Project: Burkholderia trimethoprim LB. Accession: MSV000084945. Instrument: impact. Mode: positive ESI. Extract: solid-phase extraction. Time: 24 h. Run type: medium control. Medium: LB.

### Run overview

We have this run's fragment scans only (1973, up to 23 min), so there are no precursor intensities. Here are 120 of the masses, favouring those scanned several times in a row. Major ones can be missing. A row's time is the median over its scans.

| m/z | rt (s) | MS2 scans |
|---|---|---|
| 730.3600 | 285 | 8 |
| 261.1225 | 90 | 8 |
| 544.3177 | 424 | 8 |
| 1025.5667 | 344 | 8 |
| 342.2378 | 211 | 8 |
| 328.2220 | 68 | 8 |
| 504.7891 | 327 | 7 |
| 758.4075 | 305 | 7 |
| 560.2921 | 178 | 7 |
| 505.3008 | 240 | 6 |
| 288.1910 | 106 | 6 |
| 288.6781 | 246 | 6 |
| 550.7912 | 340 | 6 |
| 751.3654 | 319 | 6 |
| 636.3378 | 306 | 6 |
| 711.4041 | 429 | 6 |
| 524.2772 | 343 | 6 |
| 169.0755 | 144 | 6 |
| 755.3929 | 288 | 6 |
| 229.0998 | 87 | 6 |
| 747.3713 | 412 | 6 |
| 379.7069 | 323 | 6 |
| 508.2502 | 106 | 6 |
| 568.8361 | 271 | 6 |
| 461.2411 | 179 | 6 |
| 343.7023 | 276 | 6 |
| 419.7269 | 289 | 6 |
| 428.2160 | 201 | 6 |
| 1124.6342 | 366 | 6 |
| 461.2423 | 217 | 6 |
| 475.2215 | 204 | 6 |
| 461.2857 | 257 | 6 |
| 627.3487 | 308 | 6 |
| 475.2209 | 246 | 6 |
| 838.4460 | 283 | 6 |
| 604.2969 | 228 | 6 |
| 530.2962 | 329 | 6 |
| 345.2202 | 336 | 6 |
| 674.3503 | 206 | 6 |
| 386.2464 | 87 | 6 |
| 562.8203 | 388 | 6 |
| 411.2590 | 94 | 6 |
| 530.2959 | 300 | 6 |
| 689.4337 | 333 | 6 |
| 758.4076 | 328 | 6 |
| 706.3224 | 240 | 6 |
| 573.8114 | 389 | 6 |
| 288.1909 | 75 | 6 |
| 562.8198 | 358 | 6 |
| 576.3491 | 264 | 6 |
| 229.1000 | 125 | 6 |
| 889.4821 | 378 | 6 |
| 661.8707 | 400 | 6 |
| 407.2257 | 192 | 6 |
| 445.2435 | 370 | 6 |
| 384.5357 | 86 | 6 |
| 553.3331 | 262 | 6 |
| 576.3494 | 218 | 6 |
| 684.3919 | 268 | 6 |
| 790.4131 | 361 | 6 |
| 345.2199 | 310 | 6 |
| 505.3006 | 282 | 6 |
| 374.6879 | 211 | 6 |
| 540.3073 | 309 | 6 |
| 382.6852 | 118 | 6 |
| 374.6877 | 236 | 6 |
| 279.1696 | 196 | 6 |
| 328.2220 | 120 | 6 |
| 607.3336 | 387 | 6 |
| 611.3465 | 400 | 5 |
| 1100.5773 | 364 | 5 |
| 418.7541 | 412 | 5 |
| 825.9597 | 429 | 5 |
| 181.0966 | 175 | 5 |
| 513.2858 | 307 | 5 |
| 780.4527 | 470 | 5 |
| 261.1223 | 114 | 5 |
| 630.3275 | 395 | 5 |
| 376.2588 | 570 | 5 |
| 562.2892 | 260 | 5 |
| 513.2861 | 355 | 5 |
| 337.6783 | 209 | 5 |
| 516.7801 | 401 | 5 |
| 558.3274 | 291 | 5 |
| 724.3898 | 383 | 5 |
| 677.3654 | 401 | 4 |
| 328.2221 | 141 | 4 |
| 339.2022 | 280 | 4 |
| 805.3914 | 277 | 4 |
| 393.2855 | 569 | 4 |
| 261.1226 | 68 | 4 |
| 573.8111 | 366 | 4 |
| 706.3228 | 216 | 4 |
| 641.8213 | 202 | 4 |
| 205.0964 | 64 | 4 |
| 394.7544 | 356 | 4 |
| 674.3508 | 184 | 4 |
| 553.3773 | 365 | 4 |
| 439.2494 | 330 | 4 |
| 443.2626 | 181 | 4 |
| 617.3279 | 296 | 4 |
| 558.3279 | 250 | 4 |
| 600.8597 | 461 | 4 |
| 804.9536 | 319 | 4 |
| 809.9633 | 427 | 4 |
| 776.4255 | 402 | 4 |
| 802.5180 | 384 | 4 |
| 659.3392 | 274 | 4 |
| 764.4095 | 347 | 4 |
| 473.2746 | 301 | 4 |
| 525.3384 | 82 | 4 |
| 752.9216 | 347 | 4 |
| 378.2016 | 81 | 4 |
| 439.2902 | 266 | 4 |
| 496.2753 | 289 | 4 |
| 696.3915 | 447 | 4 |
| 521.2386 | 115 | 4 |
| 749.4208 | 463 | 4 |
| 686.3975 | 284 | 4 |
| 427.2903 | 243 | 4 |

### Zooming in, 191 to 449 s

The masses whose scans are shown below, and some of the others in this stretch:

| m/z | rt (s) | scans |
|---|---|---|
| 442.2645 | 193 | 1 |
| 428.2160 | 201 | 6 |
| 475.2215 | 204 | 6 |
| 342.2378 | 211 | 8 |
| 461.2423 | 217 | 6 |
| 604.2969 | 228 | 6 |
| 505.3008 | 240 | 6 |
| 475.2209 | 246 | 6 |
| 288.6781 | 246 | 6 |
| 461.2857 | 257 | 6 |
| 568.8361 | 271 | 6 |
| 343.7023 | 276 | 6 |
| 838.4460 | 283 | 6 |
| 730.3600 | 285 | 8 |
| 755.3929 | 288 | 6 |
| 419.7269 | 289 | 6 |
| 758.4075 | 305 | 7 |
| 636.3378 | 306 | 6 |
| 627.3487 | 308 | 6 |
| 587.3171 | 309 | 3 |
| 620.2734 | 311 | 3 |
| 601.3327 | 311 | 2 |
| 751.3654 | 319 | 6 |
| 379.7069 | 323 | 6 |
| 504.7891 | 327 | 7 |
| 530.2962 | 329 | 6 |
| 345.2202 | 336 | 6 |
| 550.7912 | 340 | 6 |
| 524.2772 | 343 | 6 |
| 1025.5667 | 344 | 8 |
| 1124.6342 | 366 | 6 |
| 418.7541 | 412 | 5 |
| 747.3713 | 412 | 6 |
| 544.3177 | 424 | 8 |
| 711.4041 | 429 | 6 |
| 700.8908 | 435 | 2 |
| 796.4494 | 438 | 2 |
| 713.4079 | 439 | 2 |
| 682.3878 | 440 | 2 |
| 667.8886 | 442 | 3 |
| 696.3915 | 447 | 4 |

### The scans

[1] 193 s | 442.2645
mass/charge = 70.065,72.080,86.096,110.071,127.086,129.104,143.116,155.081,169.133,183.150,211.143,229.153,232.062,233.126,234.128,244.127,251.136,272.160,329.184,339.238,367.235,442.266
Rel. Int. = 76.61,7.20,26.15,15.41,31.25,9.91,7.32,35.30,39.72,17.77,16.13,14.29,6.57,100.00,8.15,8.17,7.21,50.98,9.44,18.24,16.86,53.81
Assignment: Tentatively CCC(C)C(N)C(=O)N1CCCC1C(=O)NCC(=O)NC(C(=O)NCC(=O)O)C(C)C or a related isomer (C20H35N5O6, [M+H]+).
Annotated peaks: m/z 70.065 C4H8N+; m/z 72.080 C4H10N+; m/z 86.096 C5H12N+; m/z 110.071 C5H8N3+; m/z 127.086 C6H11N2O+; m/z 155.081 C7H11N2O2+; m/z 169.133 C9H17N2O+; m/z 272.160 C12H22N3O4+; m/z 339.238 C17H31N4O3+; m/z 442.266 precursor

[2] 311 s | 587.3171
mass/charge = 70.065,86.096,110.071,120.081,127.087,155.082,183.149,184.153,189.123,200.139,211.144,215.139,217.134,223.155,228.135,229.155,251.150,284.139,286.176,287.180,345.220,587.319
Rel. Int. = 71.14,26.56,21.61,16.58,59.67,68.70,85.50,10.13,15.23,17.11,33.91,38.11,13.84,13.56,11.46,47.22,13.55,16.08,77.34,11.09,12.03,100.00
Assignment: Ion C29H43N6O7+, likely [M+H]+ of C29H42N6O7; structure open.
Annotated peaks: m/z 70.065 C4H8N+; m/z 86.096 C5H12N+; m/z 110.071 C5H8N3+; m/z 127.087 C6H11N2O+; m/z 155.082 C7H11N2O2+; m/z 189.123 C8H17N2O3+; m/z 200.139 C9H18N3O2+; m/z 215.139 C10H19N2O3+; m/z 217.134 C13H17N2O+; m/z 223.155 C11H19N4O+; m/z 251.150 C12H19N4O2+; m/z 284.139 C16H18N3O2+; m/z 345.220 C25H29O+; m/z 587.319 precursor

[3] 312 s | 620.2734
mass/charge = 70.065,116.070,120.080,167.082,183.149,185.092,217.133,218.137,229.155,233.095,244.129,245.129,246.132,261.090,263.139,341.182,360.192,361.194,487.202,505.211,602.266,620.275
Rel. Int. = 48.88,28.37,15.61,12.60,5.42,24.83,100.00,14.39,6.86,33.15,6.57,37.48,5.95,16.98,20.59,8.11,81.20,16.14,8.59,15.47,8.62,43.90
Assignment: Ion C29H42N5O8S+, likely [M+H]+ of C29H41N5O8S; structure open.
Candidates for C29H41N5O8S [M+H]+, with the chance of each: CSCCC(NC(=O)C(N)CCC(=O)O)C(=O)N1CCCC1C(=O)NC(Cc1ccccc1)C(=O)N1CCCC1C(=O)O (in silico) (0.22); not listed (0.78)
Annotated peaks: m/z 70.065 C4H8N+; m/z 116.070 C5H10NO2+; m/z 167.082 C8H11N2O2+; m/z 185.092 C8H13N2O3+; m/z 217.133 C13H17N2O+; m/z 244.129 C10H18N3O4+; m/z 245.129 C14H17N2O2+; m/z 263.139 C14H19N2O3+; m/z 341.182 C15H25N4O5+; m/z 360.192 C19H26N3O4+; m/z 505.211 C24H33N4O6S+; m/z 620.275 precursor

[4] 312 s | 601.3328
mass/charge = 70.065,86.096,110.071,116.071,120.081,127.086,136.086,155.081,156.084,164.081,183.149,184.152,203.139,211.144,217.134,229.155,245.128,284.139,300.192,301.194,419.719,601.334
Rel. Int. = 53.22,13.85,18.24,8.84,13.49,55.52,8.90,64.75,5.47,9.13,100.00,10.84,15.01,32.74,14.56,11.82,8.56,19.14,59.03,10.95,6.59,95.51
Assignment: Ion C30H45N6O7+, likely [M+H]+ of C30H44N6O7; structure open.
Candidates for C30H44N6O7 [M+H]+, with the chance of each: CC(C)CC(NC(=O)C1CCCN1C(=O)C(Cc1ccccc1)NC(=O)C1CCCN1C(=O)CN)C(=O)NC(C)C(=O)O (in silico) (0.08); CCC(C)C(NC(=O)C1CCCN1C(=O)C(Cc1ccccc1)NC(=O)C1CCCN1C(=O)CN)C(=O)NC(C)C(=O)O (in silico) (0.04); not listed (0.88)
Annotated peaks: m/z 70.065 C4H8N+; m/z 86.096 C5H12N+; m/z 110.071 C5H8N3+; m/z 116.071 C5H10NO2+; m/z 127.086 C6H11N2O+; m/z 136.086 C7H10N3+; m/z 155.081 C7H11N2O2+; m/z 164.081 C8H10N3O+; m/z 203.139 C9H19N2O3+; m/z 217.134 C13H17N2O+; m/z 245.128 C14H17N2O2+; m/z 284.139 C16H18N3O2+; m/z 300.192 C14H26N3O4+

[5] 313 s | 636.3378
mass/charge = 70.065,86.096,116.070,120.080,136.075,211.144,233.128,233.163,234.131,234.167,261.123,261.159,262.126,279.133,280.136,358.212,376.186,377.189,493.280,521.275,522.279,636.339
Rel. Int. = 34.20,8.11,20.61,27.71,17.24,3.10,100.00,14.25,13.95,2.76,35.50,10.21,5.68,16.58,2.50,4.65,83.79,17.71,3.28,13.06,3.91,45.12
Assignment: Ion C34H46N5O7+, likely [M+H]+ of C34H45N5O7; structure open.
Candidates for C34H45N5O7 [M+H]+, with the chance of each: CCC(C)C(NC(=O)C(N)Cc1ccccc1)C(=O)N1CCCC1C(=O)NC(Cc1ccc(O)cc1)C(=O)N1CCCC1C(=O)O (in silico) (0.07); CC(C)CC(NC(=O)C(N)Cc1ccccc1)C(=O)N1CCCC1C(=O)NC(Cc1ccc(O)cc1)C(=O)N1CCCC1C(=O)O (in silico) (0.03); not listed (0.90)
Annotated peaks: m/z 70.065 C4H8N+; m/z 86.096 C5H12N+; m/z 116.070 C5H10NO2+; m/z 136.075 C8H10NO+; m/z 233.128 C13H17N2O2+; m/z 233.163 C12H19N5+•; m/z 261.123 C14H17N2O3+; m/z 261.159 C15H21N2O2+; m/z 279.133 C14H19N2O4+; m/z 358.212 C20H28N3O3+; m/z 376.186 C19H26N3O5+; m/z 521.275 C29H37N4O5+; m/z 636.339 precursor

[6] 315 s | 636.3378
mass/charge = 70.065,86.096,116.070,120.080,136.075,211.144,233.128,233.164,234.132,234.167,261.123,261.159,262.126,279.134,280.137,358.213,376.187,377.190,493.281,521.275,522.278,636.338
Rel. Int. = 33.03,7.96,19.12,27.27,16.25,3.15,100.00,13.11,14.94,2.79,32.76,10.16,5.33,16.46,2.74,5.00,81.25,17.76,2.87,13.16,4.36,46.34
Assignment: Ion C34H46N5O7+, likely [M+H]+ of C34H45N5O7; structure open.
Candidates for C34H45N5O7 [M+H]+, with the chance of each: CCC(C)C(NC(=O)C(N)Cc1ccccc1)C(=O)N1CCCC1C(=O)NC(Cc1ccc(O)cc1)C(=O)N1CCCC1C(=O)O (in silico) (0.07); CC(C)CC(NC(=O)C(N)Cc1ccccc1)C(=O)N1CCCC1C(=O)NC(Cc1ccc(O)cc1)C(=O)N1CCCC1C(=O)O (in silico) (0.03); not listed (0.90)
Annotated peaks: m/z 70.065 C4H8N+; m/z 86.096 C5H12N+; m/z 116.070 C5H10NO2+; m/z 136.075 C8H10NO+; m/z 233.128 C13H17N2O2+; m/z 233.164 C14H21N2O+; m/z 261.123 C14H17N2O3+; m/z 261.159 C15H21N2O2+; m/z 279.134 C14H19N2O4+; m/z 358.213 C20H28N3O3+; m/z 376.187 C19H26N3O5+; m/z 521.275 C29H37N4O5+; m/z 636.338 precursor

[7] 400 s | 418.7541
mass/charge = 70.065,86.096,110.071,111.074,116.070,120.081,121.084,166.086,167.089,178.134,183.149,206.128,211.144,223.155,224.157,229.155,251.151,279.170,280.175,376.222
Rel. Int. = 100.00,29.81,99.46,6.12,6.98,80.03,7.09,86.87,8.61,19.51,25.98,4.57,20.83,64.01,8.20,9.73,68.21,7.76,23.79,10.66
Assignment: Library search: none. Formula: undetermined. By mass alone: 116.070 C5H10NO2+, 110.071 C5H8N3+, 86.096 C5H12N+, 70.065 C4H8N+. Commonly read as 110.071 (histidine immonium), 86.096 (leucine or isoleucine immonium), 70.065 (proline immonium), though other structures fit.

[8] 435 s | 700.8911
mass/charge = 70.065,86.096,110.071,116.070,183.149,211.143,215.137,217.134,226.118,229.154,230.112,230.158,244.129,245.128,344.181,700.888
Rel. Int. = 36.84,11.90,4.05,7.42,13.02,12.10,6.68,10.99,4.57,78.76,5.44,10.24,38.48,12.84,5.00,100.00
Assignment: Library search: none. Formula: undetermined. By mass alone: 116.070 C5H10NO2+, 110.071 C5H8N3+, 86.096 C5H12N+, 70.065 C4H8N+. Commonly read as 86.096 (leucine or isoleucine immonium), 70.065 (proline immonium), though other structures fit.

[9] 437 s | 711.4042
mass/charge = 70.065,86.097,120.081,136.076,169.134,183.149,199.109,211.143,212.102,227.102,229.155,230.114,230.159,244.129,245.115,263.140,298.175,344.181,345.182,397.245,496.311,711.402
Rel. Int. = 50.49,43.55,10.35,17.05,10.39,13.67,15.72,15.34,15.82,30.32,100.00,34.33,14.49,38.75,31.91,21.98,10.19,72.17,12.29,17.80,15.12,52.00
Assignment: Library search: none. Formula: undetermined. By mass alone: 136.076 C8H10NO+, 86.097 C5H12N+, 70.065 C4H8N+. Commonly read as 136.076 (tyrosine immonium), 86.097 (leucine or isoleucine immonium), 70.065 (proline immonium), though other structures fit.

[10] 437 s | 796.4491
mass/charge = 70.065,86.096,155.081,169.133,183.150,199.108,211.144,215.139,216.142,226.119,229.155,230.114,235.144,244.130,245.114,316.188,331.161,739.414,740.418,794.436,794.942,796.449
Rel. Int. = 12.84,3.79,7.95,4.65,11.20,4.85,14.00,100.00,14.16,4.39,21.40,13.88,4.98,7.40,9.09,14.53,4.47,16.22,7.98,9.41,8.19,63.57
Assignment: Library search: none. Formula: undetermined. By mass alone: 155.081 C7H11N2O2+, 70.065 C4H8N+.

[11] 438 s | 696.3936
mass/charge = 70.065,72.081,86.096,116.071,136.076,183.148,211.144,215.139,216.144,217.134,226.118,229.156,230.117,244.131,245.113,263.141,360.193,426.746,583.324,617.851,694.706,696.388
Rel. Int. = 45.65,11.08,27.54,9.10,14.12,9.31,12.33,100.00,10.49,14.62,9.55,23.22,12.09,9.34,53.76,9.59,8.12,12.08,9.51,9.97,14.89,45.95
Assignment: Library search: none. Formula: undetermined. By mass alone: 86.096 C5H12N+, 70.065 C4H8N+. Commonly read as 86.096 (leucine or isoleucine immonium), 70.065 (proline immonium), though other structures fit.

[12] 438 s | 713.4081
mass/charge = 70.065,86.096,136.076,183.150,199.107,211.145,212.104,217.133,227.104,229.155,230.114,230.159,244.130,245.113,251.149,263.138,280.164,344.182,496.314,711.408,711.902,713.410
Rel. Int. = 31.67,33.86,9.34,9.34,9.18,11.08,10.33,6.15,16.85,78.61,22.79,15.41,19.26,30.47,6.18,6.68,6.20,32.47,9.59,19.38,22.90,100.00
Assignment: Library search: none. Formula: undetermined. By mass alone: 86.096 C5H12N+, 70.065 C4H8N+. Commonly read as 86.096 (leucine or isoleucine immonium), 70.065 (proline immonium), though other structures fit.

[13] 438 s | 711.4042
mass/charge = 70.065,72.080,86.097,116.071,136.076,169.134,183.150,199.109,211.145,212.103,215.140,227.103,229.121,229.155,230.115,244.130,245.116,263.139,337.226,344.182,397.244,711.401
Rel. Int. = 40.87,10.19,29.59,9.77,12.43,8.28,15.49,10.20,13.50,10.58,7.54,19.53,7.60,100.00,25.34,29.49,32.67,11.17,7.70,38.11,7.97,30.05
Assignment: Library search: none. Formula: undetermined. By mass alone: 86.097 C5H12N+, 72.080 C4H10N+, 70.065 C4H8N+. Commonly read as 86.097 (leucine or isoleucine immonium), 70.065 (proline immonium), though other structures fit.

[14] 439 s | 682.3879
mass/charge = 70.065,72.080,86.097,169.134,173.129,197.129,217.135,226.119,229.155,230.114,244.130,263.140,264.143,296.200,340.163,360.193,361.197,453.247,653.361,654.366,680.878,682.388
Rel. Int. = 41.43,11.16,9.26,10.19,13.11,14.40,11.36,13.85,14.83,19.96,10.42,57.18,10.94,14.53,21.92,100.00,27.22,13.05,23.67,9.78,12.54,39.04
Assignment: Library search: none. Formula: undetermined. By mass alone: 72.080 C4H10N+, 70.065 C4H8N+. Commonly read as 70.065 (proline immonium), though other structures fit.

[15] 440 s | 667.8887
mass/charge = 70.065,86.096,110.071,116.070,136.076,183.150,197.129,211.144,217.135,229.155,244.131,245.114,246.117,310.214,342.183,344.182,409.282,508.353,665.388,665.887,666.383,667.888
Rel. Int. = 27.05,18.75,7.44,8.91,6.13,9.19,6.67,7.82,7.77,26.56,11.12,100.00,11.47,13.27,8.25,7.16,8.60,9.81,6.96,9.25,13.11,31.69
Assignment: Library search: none. Formula: undetermined. By mass alone: 136.076 C8H10NO+, 116.070 C5H10NO2+, 110.071 C5H8N3+, 86.096 C5H12N+, 70.065 C4H8N+. Commonly read as 86.096 (leucine or isoleucine immonium), 70.065 (proline immonium), though other structures fit.

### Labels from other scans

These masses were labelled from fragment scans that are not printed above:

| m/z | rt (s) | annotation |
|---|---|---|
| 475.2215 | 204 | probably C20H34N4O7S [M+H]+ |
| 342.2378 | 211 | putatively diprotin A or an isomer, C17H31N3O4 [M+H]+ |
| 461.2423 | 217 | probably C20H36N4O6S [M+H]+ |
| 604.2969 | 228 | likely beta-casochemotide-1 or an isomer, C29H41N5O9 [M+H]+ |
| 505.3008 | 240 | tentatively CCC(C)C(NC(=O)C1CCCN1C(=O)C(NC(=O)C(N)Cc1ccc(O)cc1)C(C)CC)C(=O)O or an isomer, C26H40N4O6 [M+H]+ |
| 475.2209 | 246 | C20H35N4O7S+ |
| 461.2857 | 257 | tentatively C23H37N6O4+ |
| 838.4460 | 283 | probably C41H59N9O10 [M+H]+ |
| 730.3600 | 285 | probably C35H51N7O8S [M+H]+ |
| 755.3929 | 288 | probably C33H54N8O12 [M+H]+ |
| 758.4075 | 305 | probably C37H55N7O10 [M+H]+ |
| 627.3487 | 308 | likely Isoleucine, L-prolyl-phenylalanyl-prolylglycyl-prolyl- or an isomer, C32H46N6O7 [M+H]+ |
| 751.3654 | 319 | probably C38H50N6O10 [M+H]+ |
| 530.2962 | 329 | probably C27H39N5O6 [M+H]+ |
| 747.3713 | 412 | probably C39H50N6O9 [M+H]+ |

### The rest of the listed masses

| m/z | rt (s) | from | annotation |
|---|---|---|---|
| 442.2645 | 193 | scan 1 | tentatively CCC(C)C(N)C(=O)N1CCCC1C(=O)NCC(=O)NC(C(=O)NCC(=O)O)C(C)C or an isomer, C20H35N5O6 [M+H]+ |
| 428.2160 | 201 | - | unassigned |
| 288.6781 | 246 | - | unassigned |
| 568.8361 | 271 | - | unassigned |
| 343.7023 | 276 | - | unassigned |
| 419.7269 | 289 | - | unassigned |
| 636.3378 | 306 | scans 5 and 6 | probably C34H45N5O7 [M+H]+ |
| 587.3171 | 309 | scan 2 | probably C29H42N6O7 [M+H]+ |
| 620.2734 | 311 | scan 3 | probably C29H41N5O8S [M+H]+ |
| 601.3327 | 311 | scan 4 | probably C30H44N6O7 [M+H]+ |
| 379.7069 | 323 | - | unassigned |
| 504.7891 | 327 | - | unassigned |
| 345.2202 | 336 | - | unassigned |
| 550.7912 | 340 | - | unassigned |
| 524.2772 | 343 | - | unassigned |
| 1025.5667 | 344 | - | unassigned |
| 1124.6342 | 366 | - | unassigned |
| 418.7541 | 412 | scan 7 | unassigned |
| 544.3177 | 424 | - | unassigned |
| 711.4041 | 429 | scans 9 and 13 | unassigned |
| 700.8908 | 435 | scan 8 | unassigned |
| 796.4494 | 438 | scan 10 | unassigned |
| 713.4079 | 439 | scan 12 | unassigned |
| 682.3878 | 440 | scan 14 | unassigned |
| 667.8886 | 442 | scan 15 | unassigned |
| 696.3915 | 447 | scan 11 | unassigned |